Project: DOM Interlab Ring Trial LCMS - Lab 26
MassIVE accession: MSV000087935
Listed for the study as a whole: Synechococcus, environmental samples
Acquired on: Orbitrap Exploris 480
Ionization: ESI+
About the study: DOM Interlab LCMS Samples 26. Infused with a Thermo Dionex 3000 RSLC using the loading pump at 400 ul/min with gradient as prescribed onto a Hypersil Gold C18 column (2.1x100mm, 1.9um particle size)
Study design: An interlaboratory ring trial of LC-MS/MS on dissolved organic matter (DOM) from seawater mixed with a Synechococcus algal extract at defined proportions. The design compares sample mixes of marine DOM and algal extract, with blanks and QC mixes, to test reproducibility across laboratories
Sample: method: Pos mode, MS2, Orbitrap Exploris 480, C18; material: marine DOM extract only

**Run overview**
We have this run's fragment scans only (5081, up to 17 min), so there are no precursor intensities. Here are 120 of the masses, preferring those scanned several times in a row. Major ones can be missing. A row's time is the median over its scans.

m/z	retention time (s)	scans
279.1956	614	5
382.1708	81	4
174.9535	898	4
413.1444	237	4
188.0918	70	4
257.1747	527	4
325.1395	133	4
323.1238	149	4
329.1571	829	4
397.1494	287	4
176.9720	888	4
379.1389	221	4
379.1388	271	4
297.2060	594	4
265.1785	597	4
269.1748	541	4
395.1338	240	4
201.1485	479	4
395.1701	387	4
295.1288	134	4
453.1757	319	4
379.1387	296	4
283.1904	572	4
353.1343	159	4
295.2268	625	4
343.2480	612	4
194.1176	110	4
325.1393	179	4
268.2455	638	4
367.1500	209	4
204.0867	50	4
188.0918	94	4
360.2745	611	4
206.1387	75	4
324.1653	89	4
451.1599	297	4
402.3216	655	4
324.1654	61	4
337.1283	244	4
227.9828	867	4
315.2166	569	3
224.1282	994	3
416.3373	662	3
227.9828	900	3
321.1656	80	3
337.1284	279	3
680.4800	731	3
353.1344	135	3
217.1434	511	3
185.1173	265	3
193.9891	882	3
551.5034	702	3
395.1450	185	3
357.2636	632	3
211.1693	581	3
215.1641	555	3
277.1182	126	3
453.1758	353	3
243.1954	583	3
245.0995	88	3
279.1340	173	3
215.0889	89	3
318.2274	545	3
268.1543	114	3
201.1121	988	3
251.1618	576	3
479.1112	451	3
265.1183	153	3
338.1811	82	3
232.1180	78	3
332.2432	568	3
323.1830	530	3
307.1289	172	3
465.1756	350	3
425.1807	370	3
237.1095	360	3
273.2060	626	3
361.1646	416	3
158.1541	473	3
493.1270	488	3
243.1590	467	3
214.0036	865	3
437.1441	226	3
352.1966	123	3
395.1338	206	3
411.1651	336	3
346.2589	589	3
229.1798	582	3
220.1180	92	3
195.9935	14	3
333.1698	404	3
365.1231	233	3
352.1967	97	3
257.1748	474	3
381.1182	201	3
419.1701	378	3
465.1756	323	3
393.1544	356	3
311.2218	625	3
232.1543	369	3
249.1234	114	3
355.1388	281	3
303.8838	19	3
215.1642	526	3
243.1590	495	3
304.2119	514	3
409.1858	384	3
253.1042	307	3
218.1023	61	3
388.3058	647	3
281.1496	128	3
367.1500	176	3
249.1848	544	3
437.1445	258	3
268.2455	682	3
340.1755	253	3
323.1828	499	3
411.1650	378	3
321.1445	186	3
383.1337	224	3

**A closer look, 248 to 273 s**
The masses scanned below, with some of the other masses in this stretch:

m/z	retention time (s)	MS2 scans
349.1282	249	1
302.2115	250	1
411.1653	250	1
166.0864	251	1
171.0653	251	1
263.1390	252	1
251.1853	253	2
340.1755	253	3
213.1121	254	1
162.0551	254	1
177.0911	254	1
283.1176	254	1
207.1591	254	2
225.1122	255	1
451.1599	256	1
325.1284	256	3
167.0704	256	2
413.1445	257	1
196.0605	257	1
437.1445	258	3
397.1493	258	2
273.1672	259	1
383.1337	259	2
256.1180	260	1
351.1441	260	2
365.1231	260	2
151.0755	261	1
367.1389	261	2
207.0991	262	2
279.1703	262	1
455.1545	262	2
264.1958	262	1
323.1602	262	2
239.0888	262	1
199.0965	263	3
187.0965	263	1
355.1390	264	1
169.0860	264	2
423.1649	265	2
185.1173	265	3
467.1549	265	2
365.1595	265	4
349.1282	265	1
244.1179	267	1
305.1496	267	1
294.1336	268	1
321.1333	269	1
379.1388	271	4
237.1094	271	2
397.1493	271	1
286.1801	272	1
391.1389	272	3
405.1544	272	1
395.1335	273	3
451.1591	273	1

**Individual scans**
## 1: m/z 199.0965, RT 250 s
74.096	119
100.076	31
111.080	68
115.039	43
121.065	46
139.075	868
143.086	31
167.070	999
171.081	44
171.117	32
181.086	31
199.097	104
Likely formula C10H14O4 ([M+H]+, ion C10H15O4+).
Fragment ions:
- 199.097: C10H15O4+ (precursor)
- 167.070: C9H11O3+
- 139.075: C8H11O2+
- 121.065: C8H9O+
- 115.039: C5H7O3+
- 111.080: C7H11O+

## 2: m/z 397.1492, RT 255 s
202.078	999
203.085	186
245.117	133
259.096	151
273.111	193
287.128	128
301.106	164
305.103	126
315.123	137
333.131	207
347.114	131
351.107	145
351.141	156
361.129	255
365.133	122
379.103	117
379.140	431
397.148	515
Likely formula C19H24O9 ([M+H]+, ion C19H25O9+).
Fragment ions:
- 397.148: C19H25O9+ (precursor)
- 379.140: C19H23O8+
- 361.129: C19H21O7+
- 351.107: C17H19O8+
- 315.123: C18H19O5+
- 287.128: C17H19O4+
- 273.111: C16H17O4+
- 259.096: C15H15O4+
- 245.117: C15H17O3+

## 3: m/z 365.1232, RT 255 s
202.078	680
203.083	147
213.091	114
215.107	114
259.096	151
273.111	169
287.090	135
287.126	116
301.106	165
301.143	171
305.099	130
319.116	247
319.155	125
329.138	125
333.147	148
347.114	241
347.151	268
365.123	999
Composition C18H21O8+; not identified further.
Fragment ions:
- 365.123: C18H21O8+ (precursor)
- 301.106: C17H17O5+
- 259.096: C15H15O4+
- 215.107: C14H15O2+
- 213.091: C14H13O2+

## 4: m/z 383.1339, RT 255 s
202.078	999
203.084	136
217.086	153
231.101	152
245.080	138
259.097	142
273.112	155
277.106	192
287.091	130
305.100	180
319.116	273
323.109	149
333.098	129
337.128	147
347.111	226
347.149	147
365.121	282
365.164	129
Neutral losses: CH2O2 to 337.128. Tentative formulas, best first: C19H19N4O5+ 0.09. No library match.

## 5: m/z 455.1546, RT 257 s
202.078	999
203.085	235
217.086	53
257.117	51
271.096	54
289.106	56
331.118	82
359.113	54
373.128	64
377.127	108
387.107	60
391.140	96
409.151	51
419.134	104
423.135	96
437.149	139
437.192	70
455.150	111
Ion formula probably C21H27O11+.
Fragment ions:
- 455.150: C21H27O11+ (precursor)
- 419.134: C21H23O9+
- 391.140: C20H23O8+
- 387.107: C20H19O8+
- 373.128: C20H21O7+
- 359.113: C19H19O7+
- 331.118: C18H19O6+
- 289.106: C16H17O5+
- 271.096: C16H15O4+
- 257.117: C16H17O3+
- 217.086: C13H13O3+

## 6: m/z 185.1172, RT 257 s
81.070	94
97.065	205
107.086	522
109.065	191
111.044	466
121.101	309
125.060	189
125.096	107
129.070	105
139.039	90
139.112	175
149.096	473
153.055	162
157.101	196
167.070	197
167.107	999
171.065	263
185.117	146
Likely formula C10H16O3 ([M+H]+, ion C10H17O3+).
Fragment ions:
- 185.117: C10H17O3+ (precursor)
- 167.107: C10H15O2+
- 149.096: C10H13O+
- 139.112: C9H15O+
- 125.096: C8H13O+
- 125.060: C7H9O2+
- 121.101: C9H13+
- 111.044: C6H7O2+
- 109.065: C7H9O+
- 107.086: C8H11+
- 97.065: C6H9O+
- 81.070: C6H9+

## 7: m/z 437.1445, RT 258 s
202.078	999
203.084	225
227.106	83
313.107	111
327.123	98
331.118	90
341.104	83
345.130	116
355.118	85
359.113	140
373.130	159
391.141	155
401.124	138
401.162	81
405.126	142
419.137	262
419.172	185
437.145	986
Ion formula probably C21H25O10+.
Fragment ions:
- 437.145: C21H25O10+ (precursor)
- 401.124: C21H21O8+
- 359.113: C19H19O7+
- 355.118: C20H19O6+
- 331.118: C18H19O6+
- 327.123: C19H19O5+
- 313.107: C18H17O5+
- 227.106: C15H15O2+

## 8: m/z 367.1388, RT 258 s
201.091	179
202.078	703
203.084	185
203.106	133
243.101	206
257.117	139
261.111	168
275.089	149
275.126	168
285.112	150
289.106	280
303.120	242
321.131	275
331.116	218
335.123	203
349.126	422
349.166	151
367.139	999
Likely formula C18H22O8 ([M+H]+, ion C18H23O8+).
Fragment ions:
- 367.139: C18H23O8+ (precursor)
- 285.112: C17H17O4+
- 257.117: C16H17O3+
- 243.101: C15H15O3+
- 203.106: C13H15O2+
- 201.091: C13H13O2+

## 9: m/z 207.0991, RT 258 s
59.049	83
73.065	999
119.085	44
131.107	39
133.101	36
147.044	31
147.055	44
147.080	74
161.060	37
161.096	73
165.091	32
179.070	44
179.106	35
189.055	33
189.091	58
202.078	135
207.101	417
Comes out with scan 6, and together they fit one molecule, C10H16O3, as [M+H]+ there and [M+Na]+ here. That would make the ion C10H16NaO3+.
Fragment ions:
- 207.101: C10H16NaO3+ (precursor)
- 147.080: C10H11O+
- 119.085: C9H11+
- 73.065: C4H9O+
- 59.049: C3H7O+

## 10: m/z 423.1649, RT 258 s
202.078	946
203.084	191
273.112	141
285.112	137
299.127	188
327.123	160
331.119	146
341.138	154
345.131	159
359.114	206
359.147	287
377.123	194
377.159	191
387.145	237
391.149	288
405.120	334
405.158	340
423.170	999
Neutral losses: CH2O2 to 377.159, C2H6O to 377.123. No confident formula. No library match.

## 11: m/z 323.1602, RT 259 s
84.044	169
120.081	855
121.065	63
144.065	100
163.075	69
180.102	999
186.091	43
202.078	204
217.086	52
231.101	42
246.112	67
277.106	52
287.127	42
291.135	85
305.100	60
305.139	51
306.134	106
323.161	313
Likely formula C16H22N2O5 ([M+H]+, ion C16H23N2O5+).
Fragment ions:
- 323.161: C16H23N2O5+ (precursor)
- 306.134: C16H20NO5+
- 291.135: C15H19N2O4+
- 246.112: C14H16NO3+
- 231.101: C14H15O3+
- 217.086: C13H13O3+
- 186.091: C12H12NO+
- 180.102: C10H14NO2+
- 163.075: C10H11O2+
- 144.065: C6H10NO3+
- 121.065: C8H9O+
- 120.081: C8H10N+
- 84.044: C4H6NO+
Chance of each structure for C16H22N2O5 [M+H]+:
- COC(=O)C(N)CCC(=O)NC(Cc1ccccc1)C(=O)OC (in silico) (0.19)
- not listed (0.81)

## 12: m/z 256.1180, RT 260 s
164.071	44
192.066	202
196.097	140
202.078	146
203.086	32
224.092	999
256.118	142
Likely formula C12H17NO5 ([M+H]+, ion C12H18NO5+).
Fragment ions:
- 256.118: C12H18NO5+ (precursor)
- 224.092: C11H14NO4+
- 196.097: C10H14NO3+
- 192.066: C10H10NO3+
- 164.071: C9H10NO2+
Chance of each structure for C12H17NO5 [M+H]+:
- COC(=O)CCC1(C)C=C(CC(=O)OC)NC1=O (0.08)
- COC(=O)C=C1CNC(=O)C1(C)CCC(=O)OC (0.06)
- COC(=O)CCC1C(=O)NC2(C)OC(=O)CC12C (0.04)
- not listed (0.82)

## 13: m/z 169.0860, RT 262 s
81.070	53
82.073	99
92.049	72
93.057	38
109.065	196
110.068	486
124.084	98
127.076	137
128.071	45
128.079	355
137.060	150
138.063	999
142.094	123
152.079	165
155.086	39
Likely formula C9H12O3 ([M+H]+, ion C9H13O3+). Some main peaks are unassigned, so the spectrum may be mixed.

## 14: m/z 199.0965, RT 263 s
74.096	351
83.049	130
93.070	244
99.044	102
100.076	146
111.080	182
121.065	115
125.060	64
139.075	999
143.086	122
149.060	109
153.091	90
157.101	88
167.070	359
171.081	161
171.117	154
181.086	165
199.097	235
Likely formula C10H14O4 ([M+H]+, ion C10H15O4+).
Fragment ions:
- 199.097: C10H15O4+ (precursor)
- 181.086: C10H13O3+
- 167.070: C9H11O3+
- 153.091: C9H13O2+
- 149.060: C9H9O2+
- 139.075: C8H11O2+
- 125.060: C7H9O2+
- 121.065: C8H9O+
- 111.080: C7H11O+
- 99.044: C5H7O2+
- 93.070: C7H9+
- 83.049: C5H7O+

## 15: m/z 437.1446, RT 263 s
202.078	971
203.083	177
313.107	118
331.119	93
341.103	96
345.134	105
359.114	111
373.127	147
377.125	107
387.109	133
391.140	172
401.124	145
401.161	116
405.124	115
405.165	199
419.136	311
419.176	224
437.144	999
Ion formula probably C21H25O10+.

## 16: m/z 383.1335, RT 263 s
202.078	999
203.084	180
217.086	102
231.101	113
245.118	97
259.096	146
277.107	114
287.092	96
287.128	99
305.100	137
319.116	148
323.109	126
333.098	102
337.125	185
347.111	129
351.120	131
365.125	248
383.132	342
Likely formula C18H22O9 ([M+H]+, ion C18H23O9+).
Fragment ions:
- 383.132: C18H23O9+ (precursor)
- 333.098: C17H17O7+
- 287.128: C17H19O4+
- 287.092: C16H15O5+
- 277.107: C15H17O5+
- 259.096: C15H15O4+
- 245.118: C15H17O3+
- 231.101: C14H15O3+
- 217.086: C13H13O3+

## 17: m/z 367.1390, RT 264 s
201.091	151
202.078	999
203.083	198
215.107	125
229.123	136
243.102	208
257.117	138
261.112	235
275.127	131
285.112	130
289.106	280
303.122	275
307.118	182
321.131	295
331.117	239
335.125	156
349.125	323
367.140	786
Likely formula C18H22O8 ([M+H]+, ion C18H23O8+).
Fragment ions:
- 367.140: C18H23O8+ (precursor)
- 331.117: C18H19O6+
- 307.118: C16H19O6+
- 285.112: C17H17O4+
- 275.127: C16H19O4+
- 261.112: C15H17O4+
- 257.117: C16H17O3+
- 243.102: C15H15O3+
- 229.123: C15H17O2+
- 215.107: C14H15O2+
- 201.091: C13H13O2+

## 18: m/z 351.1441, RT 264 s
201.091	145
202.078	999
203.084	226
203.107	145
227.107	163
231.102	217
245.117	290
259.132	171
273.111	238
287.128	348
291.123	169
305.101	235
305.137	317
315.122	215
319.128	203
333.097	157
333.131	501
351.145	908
Likely formula C18H22O7 ([M+H]+, ion C18H23O7+).
Fragment ions:
- 351.145: C18H23O7+ (precursor)
- 315.122: C18H19O5+
- 305.101: C16H17O6+
- 291.123: C16H19O5+
- 287.128: C17H19O4+
- 259.132: C16H19O3+
- 245.117: C15H17O3+
- 231.102: C14H15O3+
- 227.107: C15H15O2+
- 203.107: C13H15O2+
- 201.091: C13H13O2+

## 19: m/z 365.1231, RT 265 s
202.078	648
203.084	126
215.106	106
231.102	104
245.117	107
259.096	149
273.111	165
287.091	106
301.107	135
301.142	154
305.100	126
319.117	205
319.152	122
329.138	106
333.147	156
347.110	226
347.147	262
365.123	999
Elutes with scan 16, and together they fit one molecule, C18H22O9, as [M+H]+ there and [M+H-H2O]+ here. That would make the ion C18H21O8+.
Fragment ions:
- 365.123: C18H21O8+ (precursor)
- 319.117: C17H19O6+
- 301.107: C17H17O5+
- 287.091: C16H15O5+
- 259.096: C15H15O4+
- 245.117: C15H17O3+
- 231.102: C14H15O3+
- 215.106: C14H15O2+

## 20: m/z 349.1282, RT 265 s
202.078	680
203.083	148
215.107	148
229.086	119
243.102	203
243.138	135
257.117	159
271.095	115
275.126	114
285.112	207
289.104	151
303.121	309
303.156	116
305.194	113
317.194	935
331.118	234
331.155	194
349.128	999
Likely formula C18H20O7 ([M+H]+, ion C18H21O7+).

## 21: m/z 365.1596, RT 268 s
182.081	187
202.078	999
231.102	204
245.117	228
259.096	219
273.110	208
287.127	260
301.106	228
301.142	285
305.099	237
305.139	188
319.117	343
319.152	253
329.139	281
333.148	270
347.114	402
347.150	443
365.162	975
Neutral losses: 2 H2O to 329.139, C2H6O to 319.117, C2H4O2 to 305.139, CH2O2 + H2O to 301.142. No confident formula. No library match.

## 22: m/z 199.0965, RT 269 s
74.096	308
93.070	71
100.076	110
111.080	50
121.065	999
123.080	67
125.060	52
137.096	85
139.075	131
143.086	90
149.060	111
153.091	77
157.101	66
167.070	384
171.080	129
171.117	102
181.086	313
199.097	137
Likely formula C10H14O4 ([M+H]+, ion C10H15O4+).
Fragment ions:
- 199.097: C10H15O4+ (precursor)
- 181.086: C10H13O3+
- 167.070: C9H11O3+
- 153.091: C9H13O2+
- 149.060: C9H9O2+
- 139.075: C8H11O2+
- 137.096: C9H13O+
- 125.060: C7H9O2+
- 121.065: C8H9O+
- 111.080: C7H11O+
- 93.070: C7H9+

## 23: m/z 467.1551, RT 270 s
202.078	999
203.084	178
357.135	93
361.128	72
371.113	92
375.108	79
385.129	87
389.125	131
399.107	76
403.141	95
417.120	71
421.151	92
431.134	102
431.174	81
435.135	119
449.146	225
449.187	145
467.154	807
Ion formula probably C22H27O11+.
Fragment ions:
- 467.154: C22H27O11+ (precursor)
- 431.134: C22H23O9+
- 399.107: C21H19O8+
- 385.129: C21H21O7+
- 375.108: C19H19O8+
- 371.113: C20H19O7+
- 361.128: C19H21O7+

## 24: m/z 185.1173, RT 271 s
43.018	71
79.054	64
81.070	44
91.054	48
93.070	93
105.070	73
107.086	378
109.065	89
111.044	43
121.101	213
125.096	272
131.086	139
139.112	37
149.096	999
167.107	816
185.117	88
Likely formula C10H16O3 ([M+H]+, ion C10H17O3+).
Fragment ions:
- 185.117: C10H17O3+ (precursor)
- 167.107: C10H15O2+
- 149.096: C10H13O+
- 131.086: C10H11+
- 125.096: C8H13O+
- 121.101: C9H13+
- 111.044: C6H7O2+
- 109.065: C7H9O+
- 107.086: C8H11+
- 105.070: C8H9+
- 93.070: C7H9+
- 91.054: C7H7+
- 81.070: C6H9+
- 79.054: C6H7+
- 43.018: C2H3O+
Chance of each structure for C10H16O3 [M+H]+:
- 3-isopropenyl-6-oxoheptanoic acid, C=C(C)C(CCC(C)=O)CC(=O)O (0.16)
- CC(=O)CCCCC1CCC(=O)O1 (in silico) (0.08)
- not listed (0.76)

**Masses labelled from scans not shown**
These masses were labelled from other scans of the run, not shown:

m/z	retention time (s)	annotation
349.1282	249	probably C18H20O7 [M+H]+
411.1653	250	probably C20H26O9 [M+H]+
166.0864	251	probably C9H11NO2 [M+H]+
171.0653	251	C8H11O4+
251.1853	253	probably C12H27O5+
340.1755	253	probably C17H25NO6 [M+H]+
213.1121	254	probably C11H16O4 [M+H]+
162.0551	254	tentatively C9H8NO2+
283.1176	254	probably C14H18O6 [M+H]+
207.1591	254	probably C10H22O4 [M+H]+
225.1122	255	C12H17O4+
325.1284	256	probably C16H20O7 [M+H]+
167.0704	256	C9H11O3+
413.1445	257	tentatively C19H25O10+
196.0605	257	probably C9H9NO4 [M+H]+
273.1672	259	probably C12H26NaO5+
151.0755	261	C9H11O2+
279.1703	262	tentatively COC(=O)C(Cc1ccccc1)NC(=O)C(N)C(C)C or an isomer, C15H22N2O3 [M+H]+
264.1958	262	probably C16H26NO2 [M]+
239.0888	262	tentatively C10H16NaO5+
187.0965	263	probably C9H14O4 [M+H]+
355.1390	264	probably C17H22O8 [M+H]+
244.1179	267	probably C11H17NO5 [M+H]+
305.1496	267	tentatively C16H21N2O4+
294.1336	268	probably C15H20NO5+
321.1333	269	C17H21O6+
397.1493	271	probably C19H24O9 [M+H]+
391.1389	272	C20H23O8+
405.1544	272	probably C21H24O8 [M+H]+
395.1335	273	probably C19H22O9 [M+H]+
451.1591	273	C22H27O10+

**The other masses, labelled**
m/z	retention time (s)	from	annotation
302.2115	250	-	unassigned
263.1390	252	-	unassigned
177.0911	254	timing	probably [M+H-2H2O]+ of the molecule that gives 213.1121 (C11H16O4)
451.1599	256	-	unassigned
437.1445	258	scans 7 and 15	tentatively C21H25O10+
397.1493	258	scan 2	probably C19H24O9 [M+H]+
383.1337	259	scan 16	probably C18H22O9 [M+H]+
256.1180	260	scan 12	probably C12H17NO5 [M+H]+
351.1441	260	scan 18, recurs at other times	probably C18H22O7 [M+H]+ (perhaps background, or a peak's tail)
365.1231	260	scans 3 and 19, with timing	probably [M+H-H2O]+ of the molecule that gives 383.1337 (C18H22O9)
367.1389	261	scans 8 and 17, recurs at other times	probably C18H22O8 [M+H]+ (perhaps background, or a peak's tail)
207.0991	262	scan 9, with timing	probably [M+Na]+ of the molecule that gives 185.1173 (C10H16O3)
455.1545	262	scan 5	tentatively C21H27O11+
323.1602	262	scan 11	probably C16H22N2O5 [M+H]+
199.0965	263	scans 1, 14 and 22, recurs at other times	probably C10H14O4 [M+H]+ (perhaps background, or a peak's tail)
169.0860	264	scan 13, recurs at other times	probably C9H12O3 [M+H]+ (the spectrum may be mixed) (perhaps background, or a peak's tail)
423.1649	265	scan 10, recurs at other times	unassigned (perhaps background, or a peak's tail)
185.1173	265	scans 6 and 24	probably C10H16O3 [M+H]+
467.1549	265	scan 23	tentatively C22H27O11+
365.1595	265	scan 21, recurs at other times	unassigned (perhaps background, or a peak's tail)
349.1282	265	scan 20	probably C18H20O7 [M+H]+
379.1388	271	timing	probably [M+H-H2O]+ of the molecule that gives 397.1493 (C19H24O9)
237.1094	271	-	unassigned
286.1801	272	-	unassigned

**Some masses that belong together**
- At 254 s, 2 masses probably come from one molecule, C11H16O4: 213.1121 [M+H]+ and 177.0911 [M+H-2H2O]+.
- At 259 s, 2 masses probably come from one molecule, C18H22O9: 383.1337 [M+H]+ and 365.1231 [M+H-H2O]+.
- At 265 s, 2 masses probably come from one molecule, C10H16O3: 185.1173 [M+H]+ and 207.0991 [M+Na]+.
- At 271 s, 2 masses probably come from one molecule, C19H24O9: 397.1493 [M+H]+ and 379.1388 [M+H-H2O]+.